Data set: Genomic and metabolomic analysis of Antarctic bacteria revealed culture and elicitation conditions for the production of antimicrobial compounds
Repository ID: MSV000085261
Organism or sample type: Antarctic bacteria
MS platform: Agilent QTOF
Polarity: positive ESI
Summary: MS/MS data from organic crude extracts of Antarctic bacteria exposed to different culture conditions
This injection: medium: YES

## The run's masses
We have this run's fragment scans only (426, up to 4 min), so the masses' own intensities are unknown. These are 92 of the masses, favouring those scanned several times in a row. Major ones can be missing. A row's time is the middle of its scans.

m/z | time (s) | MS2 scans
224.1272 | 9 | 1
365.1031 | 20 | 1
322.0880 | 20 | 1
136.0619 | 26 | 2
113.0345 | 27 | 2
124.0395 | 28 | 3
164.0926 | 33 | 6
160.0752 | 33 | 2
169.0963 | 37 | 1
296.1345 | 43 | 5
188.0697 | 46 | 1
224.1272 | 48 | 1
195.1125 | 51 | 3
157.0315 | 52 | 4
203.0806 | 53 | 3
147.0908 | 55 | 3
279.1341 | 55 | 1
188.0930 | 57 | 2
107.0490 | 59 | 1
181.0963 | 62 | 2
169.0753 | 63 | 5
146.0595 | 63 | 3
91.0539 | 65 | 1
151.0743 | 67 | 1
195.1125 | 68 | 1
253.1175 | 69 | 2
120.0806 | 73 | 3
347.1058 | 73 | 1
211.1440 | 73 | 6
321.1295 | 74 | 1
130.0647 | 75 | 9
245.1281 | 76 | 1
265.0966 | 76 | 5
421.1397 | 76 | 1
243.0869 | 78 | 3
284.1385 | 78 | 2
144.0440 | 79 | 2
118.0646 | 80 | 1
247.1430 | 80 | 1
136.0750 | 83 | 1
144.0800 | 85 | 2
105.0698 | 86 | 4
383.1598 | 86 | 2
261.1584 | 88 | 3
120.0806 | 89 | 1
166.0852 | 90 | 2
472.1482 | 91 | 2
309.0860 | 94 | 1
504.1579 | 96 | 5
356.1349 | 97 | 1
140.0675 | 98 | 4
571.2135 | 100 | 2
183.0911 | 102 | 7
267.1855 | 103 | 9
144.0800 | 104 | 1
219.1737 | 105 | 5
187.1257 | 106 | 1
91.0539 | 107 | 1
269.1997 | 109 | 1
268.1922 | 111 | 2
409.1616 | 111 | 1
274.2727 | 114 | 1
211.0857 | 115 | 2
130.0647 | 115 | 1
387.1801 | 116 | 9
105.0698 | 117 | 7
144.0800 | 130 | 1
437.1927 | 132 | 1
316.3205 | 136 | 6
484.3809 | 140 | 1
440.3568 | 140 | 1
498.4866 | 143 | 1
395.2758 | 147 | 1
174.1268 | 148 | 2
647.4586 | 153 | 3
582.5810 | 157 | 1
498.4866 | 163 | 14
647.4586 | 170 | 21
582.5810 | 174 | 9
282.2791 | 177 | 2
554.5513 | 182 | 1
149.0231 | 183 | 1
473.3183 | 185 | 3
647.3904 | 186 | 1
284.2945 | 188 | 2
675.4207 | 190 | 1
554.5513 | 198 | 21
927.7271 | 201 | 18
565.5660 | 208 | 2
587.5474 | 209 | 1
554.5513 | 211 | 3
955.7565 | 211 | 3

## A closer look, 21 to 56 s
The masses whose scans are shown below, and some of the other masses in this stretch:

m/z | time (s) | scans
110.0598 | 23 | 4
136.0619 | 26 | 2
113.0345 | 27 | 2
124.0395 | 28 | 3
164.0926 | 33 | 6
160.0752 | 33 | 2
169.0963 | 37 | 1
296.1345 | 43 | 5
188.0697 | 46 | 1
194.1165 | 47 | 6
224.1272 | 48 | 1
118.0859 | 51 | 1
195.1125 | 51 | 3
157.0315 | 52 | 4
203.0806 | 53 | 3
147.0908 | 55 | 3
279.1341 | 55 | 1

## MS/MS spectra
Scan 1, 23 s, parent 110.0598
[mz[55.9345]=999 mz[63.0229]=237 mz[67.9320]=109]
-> Ion formula probably C6H8NO+. Much of the strong signal is not assigned to this ion.

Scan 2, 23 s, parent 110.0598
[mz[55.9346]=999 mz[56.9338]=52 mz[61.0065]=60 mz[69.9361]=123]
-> Ion formula probably C6H8NO+. Much of the strong signal is not assigned to this ion.

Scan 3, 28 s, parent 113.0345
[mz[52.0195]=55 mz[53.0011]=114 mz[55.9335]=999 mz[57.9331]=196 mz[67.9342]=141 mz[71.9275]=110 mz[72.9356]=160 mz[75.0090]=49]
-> C4H5N2O2+; most likely C4H4N2O2 as [M+H]+. No structure assigned. Much of the strong signal is not assigned to this ion.

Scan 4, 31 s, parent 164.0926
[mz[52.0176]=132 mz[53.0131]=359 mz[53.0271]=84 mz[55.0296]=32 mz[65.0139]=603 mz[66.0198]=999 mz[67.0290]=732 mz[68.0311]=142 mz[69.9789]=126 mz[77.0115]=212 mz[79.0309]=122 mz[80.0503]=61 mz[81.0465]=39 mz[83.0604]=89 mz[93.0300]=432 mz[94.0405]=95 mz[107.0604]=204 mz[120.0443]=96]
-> Likely 6-dimethylaminopurine, CN(C)c1ncnc2nc[nH]c12 (C7H9N5, [M+H]+). Confidence 0.86.
Assigned peaks: 107.0604 = C6H7N2+ (CH3N3 lost) | 94.0405 = C4H4N3+ (C3H6N2 lost) | 83.0604 = C4H7N2+ (C3H3N3 lost) | 80.0503 = C5H6N+ (C2H4N4 lost) | 67.0290 = C3H3N2+ (C4H7N3 lost) | 65.0139 = C3HN2+ (C4H9N3 lost) | 53.0131 = C2HN2+ | 52.0176 = C3H2N+
Chance of each structure for C7H9N5 [M+H]+: 6-dimethylaminopurine, CN(C)c1ncnc2nc[nH]c12 0.86 | none of these 0.14

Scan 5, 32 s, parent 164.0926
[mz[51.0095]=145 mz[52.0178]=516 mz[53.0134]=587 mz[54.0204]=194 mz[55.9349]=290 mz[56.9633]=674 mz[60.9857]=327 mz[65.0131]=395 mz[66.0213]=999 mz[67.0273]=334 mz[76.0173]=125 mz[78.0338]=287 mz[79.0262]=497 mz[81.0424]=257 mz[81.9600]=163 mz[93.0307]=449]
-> C7H10N5+; most likely C7H9N5 as [M+H]+. No structure assigned. Confidence 0.85.
Assigned peaks: 78.0338 = C5H4N+ (C2H6N4 lost) | 65.0131 = C3HN2+ (C4H9N3 lost) | 53.0134 = C2HN2+ | 52.0178 = C3H2N+
Chance of each structure: 6-dimethylaminopurine, CN(C)c1ncnc2nc[nH]c12 as [M+H]+ 0.29 | CNc1ncc2c(ncn2C)n1 as [M+H]+ (in silico) 0.07 | 3,9-dimethyladenine, Cn1cnc2c(N)nc[n+](C)c21 as [M]+ 0.05 | none of these 0.59

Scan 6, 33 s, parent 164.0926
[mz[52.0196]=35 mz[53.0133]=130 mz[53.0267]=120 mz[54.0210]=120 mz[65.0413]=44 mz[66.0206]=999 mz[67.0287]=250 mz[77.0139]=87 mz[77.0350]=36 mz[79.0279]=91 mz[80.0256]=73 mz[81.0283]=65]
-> Likely 6-dimethylaminopurine, CN(C)c1ncnc2nc[nH]c12 (C7H9N5, [M+H]+). Confidence 0.84.
Assigned peaks: 80.0256 = C3H2N3+ (C4H8N2 lost) | 79.0279 = C4H3N2+ (C3H7N3 lost) | 77.0139 = C4HN2+ (C3H9N3 lost) | 67.0287 = C3H3N2+ (C4H7N3 lost) | 53.0133 = C2HN2+
Chance of each structure for C7H9N5 [M+H]+: 6-dimethylaminopurine, CN(C)c1ncnc2nc[nH]c12 0.84 | none of these 0.16

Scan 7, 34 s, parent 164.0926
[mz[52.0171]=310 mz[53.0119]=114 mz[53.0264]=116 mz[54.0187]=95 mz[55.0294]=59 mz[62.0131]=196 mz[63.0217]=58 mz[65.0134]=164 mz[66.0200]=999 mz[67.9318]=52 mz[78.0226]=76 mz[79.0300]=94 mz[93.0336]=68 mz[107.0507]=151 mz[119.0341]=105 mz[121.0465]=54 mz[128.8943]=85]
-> Likely 6-dimethylaminopurine, CN(C)c1ncnc2nc[nH]c12 (C7H9N5, [M+H]+). Confidence 0.76.
Assigned peaks: 119.0341 = C5H3N4+ (C2H7N lost) | 79.0300 = C4H3N2+ (C3H7N3 lost) | 65.0134 = C3HN2+ (C4H9N3 lost) | 55.0294 = C2H3N2+ | 53.0119 = C2HN2+ | 52.0171 = C3H2N+
Chance of each structure for C7H9N5 [M+H]+: 6-dimethylaminopurine, CN(C)c1ncnc2nc[nH]c12 0.76 | N,N-dimethylpurin-4-amine, CN(C)C12N=CN=CC1=NC=N2 0.05 | none of these 0.19

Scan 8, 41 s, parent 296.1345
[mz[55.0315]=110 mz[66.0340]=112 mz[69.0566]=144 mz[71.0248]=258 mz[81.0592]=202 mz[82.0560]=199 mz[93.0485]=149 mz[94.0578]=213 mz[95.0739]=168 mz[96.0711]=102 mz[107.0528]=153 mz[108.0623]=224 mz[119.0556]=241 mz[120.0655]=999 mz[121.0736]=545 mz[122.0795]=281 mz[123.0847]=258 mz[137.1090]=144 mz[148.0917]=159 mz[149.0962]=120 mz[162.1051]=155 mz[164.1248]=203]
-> Likely N6,N6-Dimethyladenosine, CN(C)c1ncnc2c1ncn2C1OC(CO)C(O)C1O (C12H17N5O4, [M+H]+). A better scan would help confirm this. Confidence 0.77.
Assigned peaks: 120.0655 = C4H10NO3+ | 71.0248 = C2H3N2O+ | 66.0340 = C4H4N+
Chance of each structure for C12H17N5O4 [M+H]+: N6,N6-Dimethyladenosine, CN(C)c1ncnc2c1ncn2C1OC(CO)C(O)C1O 0.77 | none of these 0.23

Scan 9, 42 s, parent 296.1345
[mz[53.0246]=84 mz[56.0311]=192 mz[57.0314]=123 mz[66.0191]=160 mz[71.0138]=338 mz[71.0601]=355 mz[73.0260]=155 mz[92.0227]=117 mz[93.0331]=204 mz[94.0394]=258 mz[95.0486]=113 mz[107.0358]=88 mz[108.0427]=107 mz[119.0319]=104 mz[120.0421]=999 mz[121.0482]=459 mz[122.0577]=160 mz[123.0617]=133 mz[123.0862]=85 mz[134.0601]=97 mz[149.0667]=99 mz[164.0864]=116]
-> Likely N6,N6-Dimethyladenosine, CN(C)c1ncnc2c1ncn2C1OC(CO)C(O)C1O (C12H17N5O4, [M+H]+). Confidence 0.73.
Assigned peaks: 134.0601 = C8H8NO+ | 107.0358 = C4H3N4+ | 95.0486 = C6H7O+ | 94.0394 = C4H4N3+ | 93.0331 = C6H5O+ | 92.0227 = C4H2N3+ | 71.0601 = C3H7N2+ | 71.0138 = C3H3O2+
Chance of each structure for C12H17N5O4 [M+H]+: N6,N6-Dimethyladenosine, CN(C)c1ncnc2c1ncn2C1OC(CO)C(O)C1O 0.73 | none of these 0.27

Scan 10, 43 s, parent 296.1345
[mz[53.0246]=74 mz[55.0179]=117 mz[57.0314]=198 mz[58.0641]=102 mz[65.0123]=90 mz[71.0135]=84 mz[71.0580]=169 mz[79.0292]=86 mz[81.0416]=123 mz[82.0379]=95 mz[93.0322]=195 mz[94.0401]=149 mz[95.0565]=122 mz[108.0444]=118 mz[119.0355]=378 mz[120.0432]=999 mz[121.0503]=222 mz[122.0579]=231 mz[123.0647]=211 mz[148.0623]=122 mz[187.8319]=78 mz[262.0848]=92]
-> Likely N6,N6-Dimethyladenosine, CN(C)c1ncnc2c1ncn2C1OC(CO)C(O)C1O (C12H17N5O4, [M+H]+). Confidence 0.82.
Assigned peaks: 148.0623 = C6H6N5+ | 120.0432 = C7H6NO+ | 119.0355 = C5H3N4+ | 108.0444 = C6H6NO+ | 94.0401 = C4H4N3+ | 93.0322 = C6H5O+ | 79.0292 = C4H3N2+ | 71.0135 = C3H3O2+ | 65.0123 = C3HN2+ | 58.0641 = C3H8N+ | 55.0179 = C3H3O+
Chance of each structure for C12H17N5O4 [M+H]+: N6,N6-Dimethyladenosine, CN(C)c1ncnc2c1ncn2C1OC(CO)C(O)C1O 0.82 | none of these 0.18

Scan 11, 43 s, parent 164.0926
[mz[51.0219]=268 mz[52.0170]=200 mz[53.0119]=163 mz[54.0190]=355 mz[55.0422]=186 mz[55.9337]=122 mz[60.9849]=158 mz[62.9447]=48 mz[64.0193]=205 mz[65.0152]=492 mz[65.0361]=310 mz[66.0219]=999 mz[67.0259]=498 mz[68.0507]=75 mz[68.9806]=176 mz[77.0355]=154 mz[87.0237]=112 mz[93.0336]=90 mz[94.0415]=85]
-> The ion is C7H10N5+. A better scan would help confirm this. Much of the strong signal is not assigned to this ion.

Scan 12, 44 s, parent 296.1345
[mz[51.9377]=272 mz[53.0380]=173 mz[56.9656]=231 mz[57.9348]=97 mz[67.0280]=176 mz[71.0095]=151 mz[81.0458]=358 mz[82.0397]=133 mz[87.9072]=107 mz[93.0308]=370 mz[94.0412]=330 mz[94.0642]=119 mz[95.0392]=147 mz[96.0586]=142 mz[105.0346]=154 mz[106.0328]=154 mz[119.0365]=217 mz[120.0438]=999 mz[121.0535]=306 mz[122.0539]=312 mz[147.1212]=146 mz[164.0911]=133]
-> Likely N6,N6-Dimethyladenosine, CN(C)c1ncnc2c1ncn2C1OC(CO)C(O)C1O (C12H17N5O4, [M+H]+). Confidence 0.82.
Assigned peaks: 120.0438 = C7H6NO+ | 105.0346 = C7H5O+ | 94.0642 = C6H8N+ | 82.0397 = C3H4N3+ | 81.0458 = C4H5N2+ | 67.0280 = C3H3N2+ | 53.0380 = C4H5+
Chance of each structure for C12H17N5O4 [M+H]+: N6,N6-Dimethyladenosine, CN(C)c1ncnc2c1ncn2C1OC(CO)C(O)C1O 0.82 | none of these 0.18

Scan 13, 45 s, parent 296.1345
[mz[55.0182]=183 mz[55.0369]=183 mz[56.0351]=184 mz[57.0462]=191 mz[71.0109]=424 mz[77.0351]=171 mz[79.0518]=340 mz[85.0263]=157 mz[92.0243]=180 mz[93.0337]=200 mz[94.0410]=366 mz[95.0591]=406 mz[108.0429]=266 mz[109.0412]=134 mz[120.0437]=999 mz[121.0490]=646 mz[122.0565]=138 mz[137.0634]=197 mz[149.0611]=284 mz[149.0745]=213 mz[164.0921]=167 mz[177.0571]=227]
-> [M+H]+ of C12H17N5O4; best candidate, uncertain: N6,N6-Dimethyladenosine, CN(C)c1ncnc2c1ncn2C1OC(CO)C(O)C1O. Confidence 0.56. Likely class: Purine nucleosides.
Assigned peaks: 164.0921 = C7H10N5+ | 120.0437 = C7H6NO+ | 95.0591 = C5H7N2+ | 93.0337 = C6H5O+ | 92.0243 = C4H2N3+ | 55.0182 = C3H3O+
Chance of each structure for C12H17N5O4 [M+H]+: N6,N6-Dimethyladenosine, CN(C)c1ncnc2c1ncn2C1OC(CO)C(O)C1O 0.56 | CN(C)c1ncnc2ncn(C3OC(CO)C(O)C3O)c12 0.08 | N(6),2'-O-dimethyladenosine, CNc1ncnc2c1ncn2C1OC(CO)C(O)C1OC 0.05 | none of these 0.31

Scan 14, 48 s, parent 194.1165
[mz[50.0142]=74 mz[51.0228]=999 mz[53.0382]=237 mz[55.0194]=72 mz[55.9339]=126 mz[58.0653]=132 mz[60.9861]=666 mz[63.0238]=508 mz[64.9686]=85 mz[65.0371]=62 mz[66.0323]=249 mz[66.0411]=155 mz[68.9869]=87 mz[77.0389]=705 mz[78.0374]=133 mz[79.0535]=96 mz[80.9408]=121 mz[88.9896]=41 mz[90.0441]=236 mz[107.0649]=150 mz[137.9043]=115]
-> C11H16NO2+; most likely C11H15NO2 as [M+H]+. No structure assigned. Confidence 0.88.
Assigned peaks: 79.0535 = C6H7+ | 77.0389 = C6H5+ | 66.0323 = C4H4N+ | 65.0371 = C5H5+ | 63.0238 = C5H3+ | 58.0653 = C3H8N+ | 53.0382 = C4H5+ | 51.0228 = C4H3+
Chance of each structure for C11H15NO2 [M+H]+: 3,4-Methylenedioxy-N-methylamphetamine (MDMA), CNC(C)Cc1ccc2c(c1)OCO2 0.09 | 2-(2,5-dimethyl-1,3-benzodioxol-2-yl)ethanamine, Cc1ccc2c(c1)OC(C)(CCN)O2 0.05 | 1,3-Benzodioxolylbutanamine, CCC(N)Cc1ccc2c(c1)OCO2 0.05 | none of these 0.81

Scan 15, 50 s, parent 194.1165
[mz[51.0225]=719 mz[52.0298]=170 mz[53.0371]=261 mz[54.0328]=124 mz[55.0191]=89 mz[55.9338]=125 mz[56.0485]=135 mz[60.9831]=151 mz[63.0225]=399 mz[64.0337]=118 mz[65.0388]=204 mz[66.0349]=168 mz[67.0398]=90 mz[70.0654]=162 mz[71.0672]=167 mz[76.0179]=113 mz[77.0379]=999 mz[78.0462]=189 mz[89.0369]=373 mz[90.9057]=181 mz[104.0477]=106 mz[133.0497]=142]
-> C11H16NO2+; most likely C11H15NO2 as [M+H]+. No structure assigned. Confidence 0.82.
Assigned peaks: 104.0477 = C7H6N+ (C4H10O2 lost) | 89.0369 = C7H5+ | 77.0379 = C6H5+ | 70.0654 = C4H8N+ | 66.0349 = C4H4N+ | 65.0388 = C5H5+ | 63.0225 = C5H3+ | 56.0485 = C3H6N+ | 55.0191 = C3H3O+ | 54.0328 = C3H4N+ | 53.0371 = C4H5+ | 51.0225 = C4H3+
Chance of each structure for C11H15NO2 [M+H]+: 4-[(E)-2-(propan-2-ylamino)ethenyl]benzene-1,2-diol, CC(C)NC=Cc1ccc(O)c(O)c1 0.05 | 3,4-Methylenedioxy-N-methylamphetamine (MDMA), CNC(C)Cc1ccc2c(c1)OCO2 0.04 | 3-(4-methylmorpholin-2-yl)phenol, CN1CCOC(c2cccc(O)c2)C1 0.04 | none of these 0.87

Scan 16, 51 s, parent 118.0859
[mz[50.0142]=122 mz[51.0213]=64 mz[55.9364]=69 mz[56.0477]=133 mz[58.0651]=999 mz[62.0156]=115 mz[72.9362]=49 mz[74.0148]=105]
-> Ion formula probably C5H12NO2+. Confidence 0.84. Likely class: Carboxylic acids and derivatives.
Assigned peaks: 58.0651 = C3H8N+ (C2H4O2 lost) | 56.0477 = C3H6N+ (C2H6O2 lost) | 51.0213 = C4H3+

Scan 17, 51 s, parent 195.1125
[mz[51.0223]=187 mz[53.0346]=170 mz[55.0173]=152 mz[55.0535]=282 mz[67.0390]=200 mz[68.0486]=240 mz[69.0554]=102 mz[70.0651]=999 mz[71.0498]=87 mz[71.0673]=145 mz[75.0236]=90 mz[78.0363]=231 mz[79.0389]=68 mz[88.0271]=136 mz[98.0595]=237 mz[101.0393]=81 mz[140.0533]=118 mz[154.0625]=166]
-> Ion formula probably C10H15N2O2+. Confidence 0.55.
Assigned peaks: 101.0393 = C8H5+ | 98.0595 = C5H8NO+ (C5H7NO lost) | 71.0498 = C4H7O+ | 70.0651 = C4H8N+ | 68.0486 = C4H6N+ | 55.0535 = C4H7+ | 55.0173 = C3H3O+ | 51.0223 = C4H3+
Chance of each structure for C10H14N2O2 [M+H]+: O=C1C2CCCN2C(=O)C2CCCN12 0.29 | none of these 0.71

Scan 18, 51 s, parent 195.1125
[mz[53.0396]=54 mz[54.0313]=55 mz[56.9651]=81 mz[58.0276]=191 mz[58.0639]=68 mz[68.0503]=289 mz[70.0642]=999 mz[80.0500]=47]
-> [M+H]+ of C10H14N2O2; probably O=C1C2CCCN2C(=O)C2CCCN12 or a near isomer. Confidence 0.72.
Assigned peaks: 80.0500 = C5H6N+ | 70.0642 = C4H8N+ | 68.0503 = C4H6N+ | 58.0639 = C3H8N+ | 58.0276 = C2H4NO+ | 53.0396 = C4H5+

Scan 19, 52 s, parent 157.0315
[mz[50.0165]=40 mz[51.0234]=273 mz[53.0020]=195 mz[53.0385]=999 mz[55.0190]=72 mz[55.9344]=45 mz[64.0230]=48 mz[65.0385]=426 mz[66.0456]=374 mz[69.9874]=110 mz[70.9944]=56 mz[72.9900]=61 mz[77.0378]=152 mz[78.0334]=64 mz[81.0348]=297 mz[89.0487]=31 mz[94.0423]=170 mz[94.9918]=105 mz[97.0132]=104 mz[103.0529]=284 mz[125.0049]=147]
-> C7H9O2S+; most likely C7H8O2S as [M+H]+. No structure assigned. A better scan would help confirm this. Confidence 0.83.
Assigned peaks: 125.0049 = C6H5OS+ (CH4O lost) | 81.0348 = C5H5O+ (C2H4OS lost) | 77.0378 = C6H5+ (CH4O2S lost) | 70.9944 = C3H3S+ (C4H6O2 lost) | 65.0385 = C5H5+ (C2H4O2S lost) | 55.0190 = C3H3O+ | 53.0385 = C4H5+ | 53.0020 = C3HO+ | 51.0234 = C4H3+

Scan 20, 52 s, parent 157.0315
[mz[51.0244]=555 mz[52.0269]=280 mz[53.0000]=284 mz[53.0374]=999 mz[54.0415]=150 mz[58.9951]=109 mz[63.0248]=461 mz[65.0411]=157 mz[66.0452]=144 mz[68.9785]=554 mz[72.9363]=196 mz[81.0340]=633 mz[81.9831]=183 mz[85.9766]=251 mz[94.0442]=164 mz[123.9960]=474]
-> C7H9O2S+; most likely C7H8O2S as [M+H]+. No structure assigned. A better scan would help confirm this. Confidence 0.83.
Assigned peaks: 81.0340 = C5H5O+ (C2H4OS lost) | 68.9785 = C3HS+ (C4H8O2 lost) | 58.9951 = C2H3S+ (C5H6O2 lost) | 53.0374 = C4H5+ | 51.0244 = C4H3+

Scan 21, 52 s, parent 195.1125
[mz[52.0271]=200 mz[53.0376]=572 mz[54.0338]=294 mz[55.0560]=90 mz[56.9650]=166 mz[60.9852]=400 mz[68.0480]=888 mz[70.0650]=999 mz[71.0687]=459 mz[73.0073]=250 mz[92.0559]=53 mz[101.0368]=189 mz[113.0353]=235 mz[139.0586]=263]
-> [M+H]+ of C10H14N2O2; a weak lead is O=C1C2CCCN2C(=O)C2CCCN12 or something close to it. A better scan would help confirm this. Confidence 0.69.
Assigned peaks: 113.0353 = C4H5N2O2+ (C6H10 lost) | 101.0368 = C8H5+ | 70.0650 = C4H8N+ | 68.0480 = C4H6N+ | 54.0338 = C3H4N+ | 53.0376 = C4H5+

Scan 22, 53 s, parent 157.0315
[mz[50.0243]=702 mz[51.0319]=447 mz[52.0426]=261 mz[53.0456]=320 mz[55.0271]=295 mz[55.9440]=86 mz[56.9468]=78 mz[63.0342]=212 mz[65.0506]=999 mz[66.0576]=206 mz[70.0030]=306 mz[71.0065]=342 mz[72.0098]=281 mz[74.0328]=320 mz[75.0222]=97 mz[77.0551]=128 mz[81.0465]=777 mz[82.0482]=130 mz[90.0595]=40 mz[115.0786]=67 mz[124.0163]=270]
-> The ion is C7H9O2S+. A better scan would help confirm this. Much of the strong signal is not assigned to this ion.

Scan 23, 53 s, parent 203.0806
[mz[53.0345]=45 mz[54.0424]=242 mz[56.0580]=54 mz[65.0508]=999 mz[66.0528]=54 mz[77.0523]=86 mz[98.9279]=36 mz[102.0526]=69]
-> Ion formula probably C11H11N2O2+. This ion alone may not settle the call. Much of the strong signal is not assigned to this ion.

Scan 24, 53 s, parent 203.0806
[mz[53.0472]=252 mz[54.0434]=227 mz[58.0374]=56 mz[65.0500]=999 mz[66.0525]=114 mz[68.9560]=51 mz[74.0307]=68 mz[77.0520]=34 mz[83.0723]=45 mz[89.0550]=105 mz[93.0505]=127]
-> Ion formula probably C11H11N2O2+. This ion alone may not settle the call. Much of the strong signal is not assigned to this ion.

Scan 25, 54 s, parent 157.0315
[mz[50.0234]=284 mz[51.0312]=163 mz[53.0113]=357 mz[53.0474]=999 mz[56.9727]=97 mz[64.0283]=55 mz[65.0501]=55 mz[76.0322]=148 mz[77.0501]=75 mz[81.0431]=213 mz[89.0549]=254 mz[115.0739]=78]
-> The ion is C7H9O2S+. A better scan would help confirm this. Much of the strong signal is not assigned to this ion.

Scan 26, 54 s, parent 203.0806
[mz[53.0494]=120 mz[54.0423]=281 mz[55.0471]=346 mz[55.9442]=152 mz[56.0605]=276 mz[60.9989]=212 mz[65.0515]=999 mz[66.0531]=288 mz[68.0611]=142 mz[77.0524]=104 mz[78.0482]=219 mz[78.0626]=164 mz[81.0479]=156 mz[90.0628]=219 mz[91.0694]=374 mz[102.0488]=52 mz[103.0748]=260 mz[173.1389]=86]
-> Ion formula probably C11H11N2O2+. This ion alone may not settle the call. Much of the strong signal is not assigned to this ion.

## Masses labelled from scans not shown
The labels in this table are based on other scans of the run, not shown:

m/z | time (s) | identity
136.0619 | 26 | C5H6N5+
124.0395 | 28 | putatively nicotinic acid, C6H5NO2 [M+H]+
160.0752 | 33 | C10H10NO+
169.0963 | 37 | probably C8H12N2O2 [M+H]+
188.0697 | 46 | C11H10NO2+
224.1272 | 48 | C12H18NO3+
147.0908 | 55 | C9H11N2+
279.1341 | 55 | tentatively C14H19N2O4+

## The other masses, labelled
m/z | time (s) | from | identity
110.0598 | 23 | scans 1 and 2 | tentatively C6H8NO+ (the spectrum may be mixed)
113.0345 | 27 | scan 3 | probably C4H4N2O2 [M+H]+ (the spectrum may be mixed)
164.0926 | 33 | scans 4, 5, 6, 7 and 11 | likely 6-dimethylaminopurine, C7H9N5 [M+H]+
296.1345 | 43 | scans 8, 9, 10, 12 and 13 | likely N6,N6-Dimethyladenosine, C12H17N5O4 [M+H]+
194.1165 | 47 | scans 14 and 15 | probably C11H15NO2 [M+H]+
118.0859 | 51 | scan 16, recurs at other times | tentatively C5H12NO2+ (perhaps background, or a peak's tail)
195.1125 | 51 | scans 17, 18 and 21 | likely O=C1C2CCCN2C(=O)C2CCCN12 or an isomer, C10H14N2O2 [M+H]+
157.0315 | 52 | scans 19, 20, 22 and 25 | probably C7H8O2S [M+H]+
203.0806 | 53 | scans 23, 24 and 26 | tentatively C11H11N2O2+ (the spectrum may be mixed)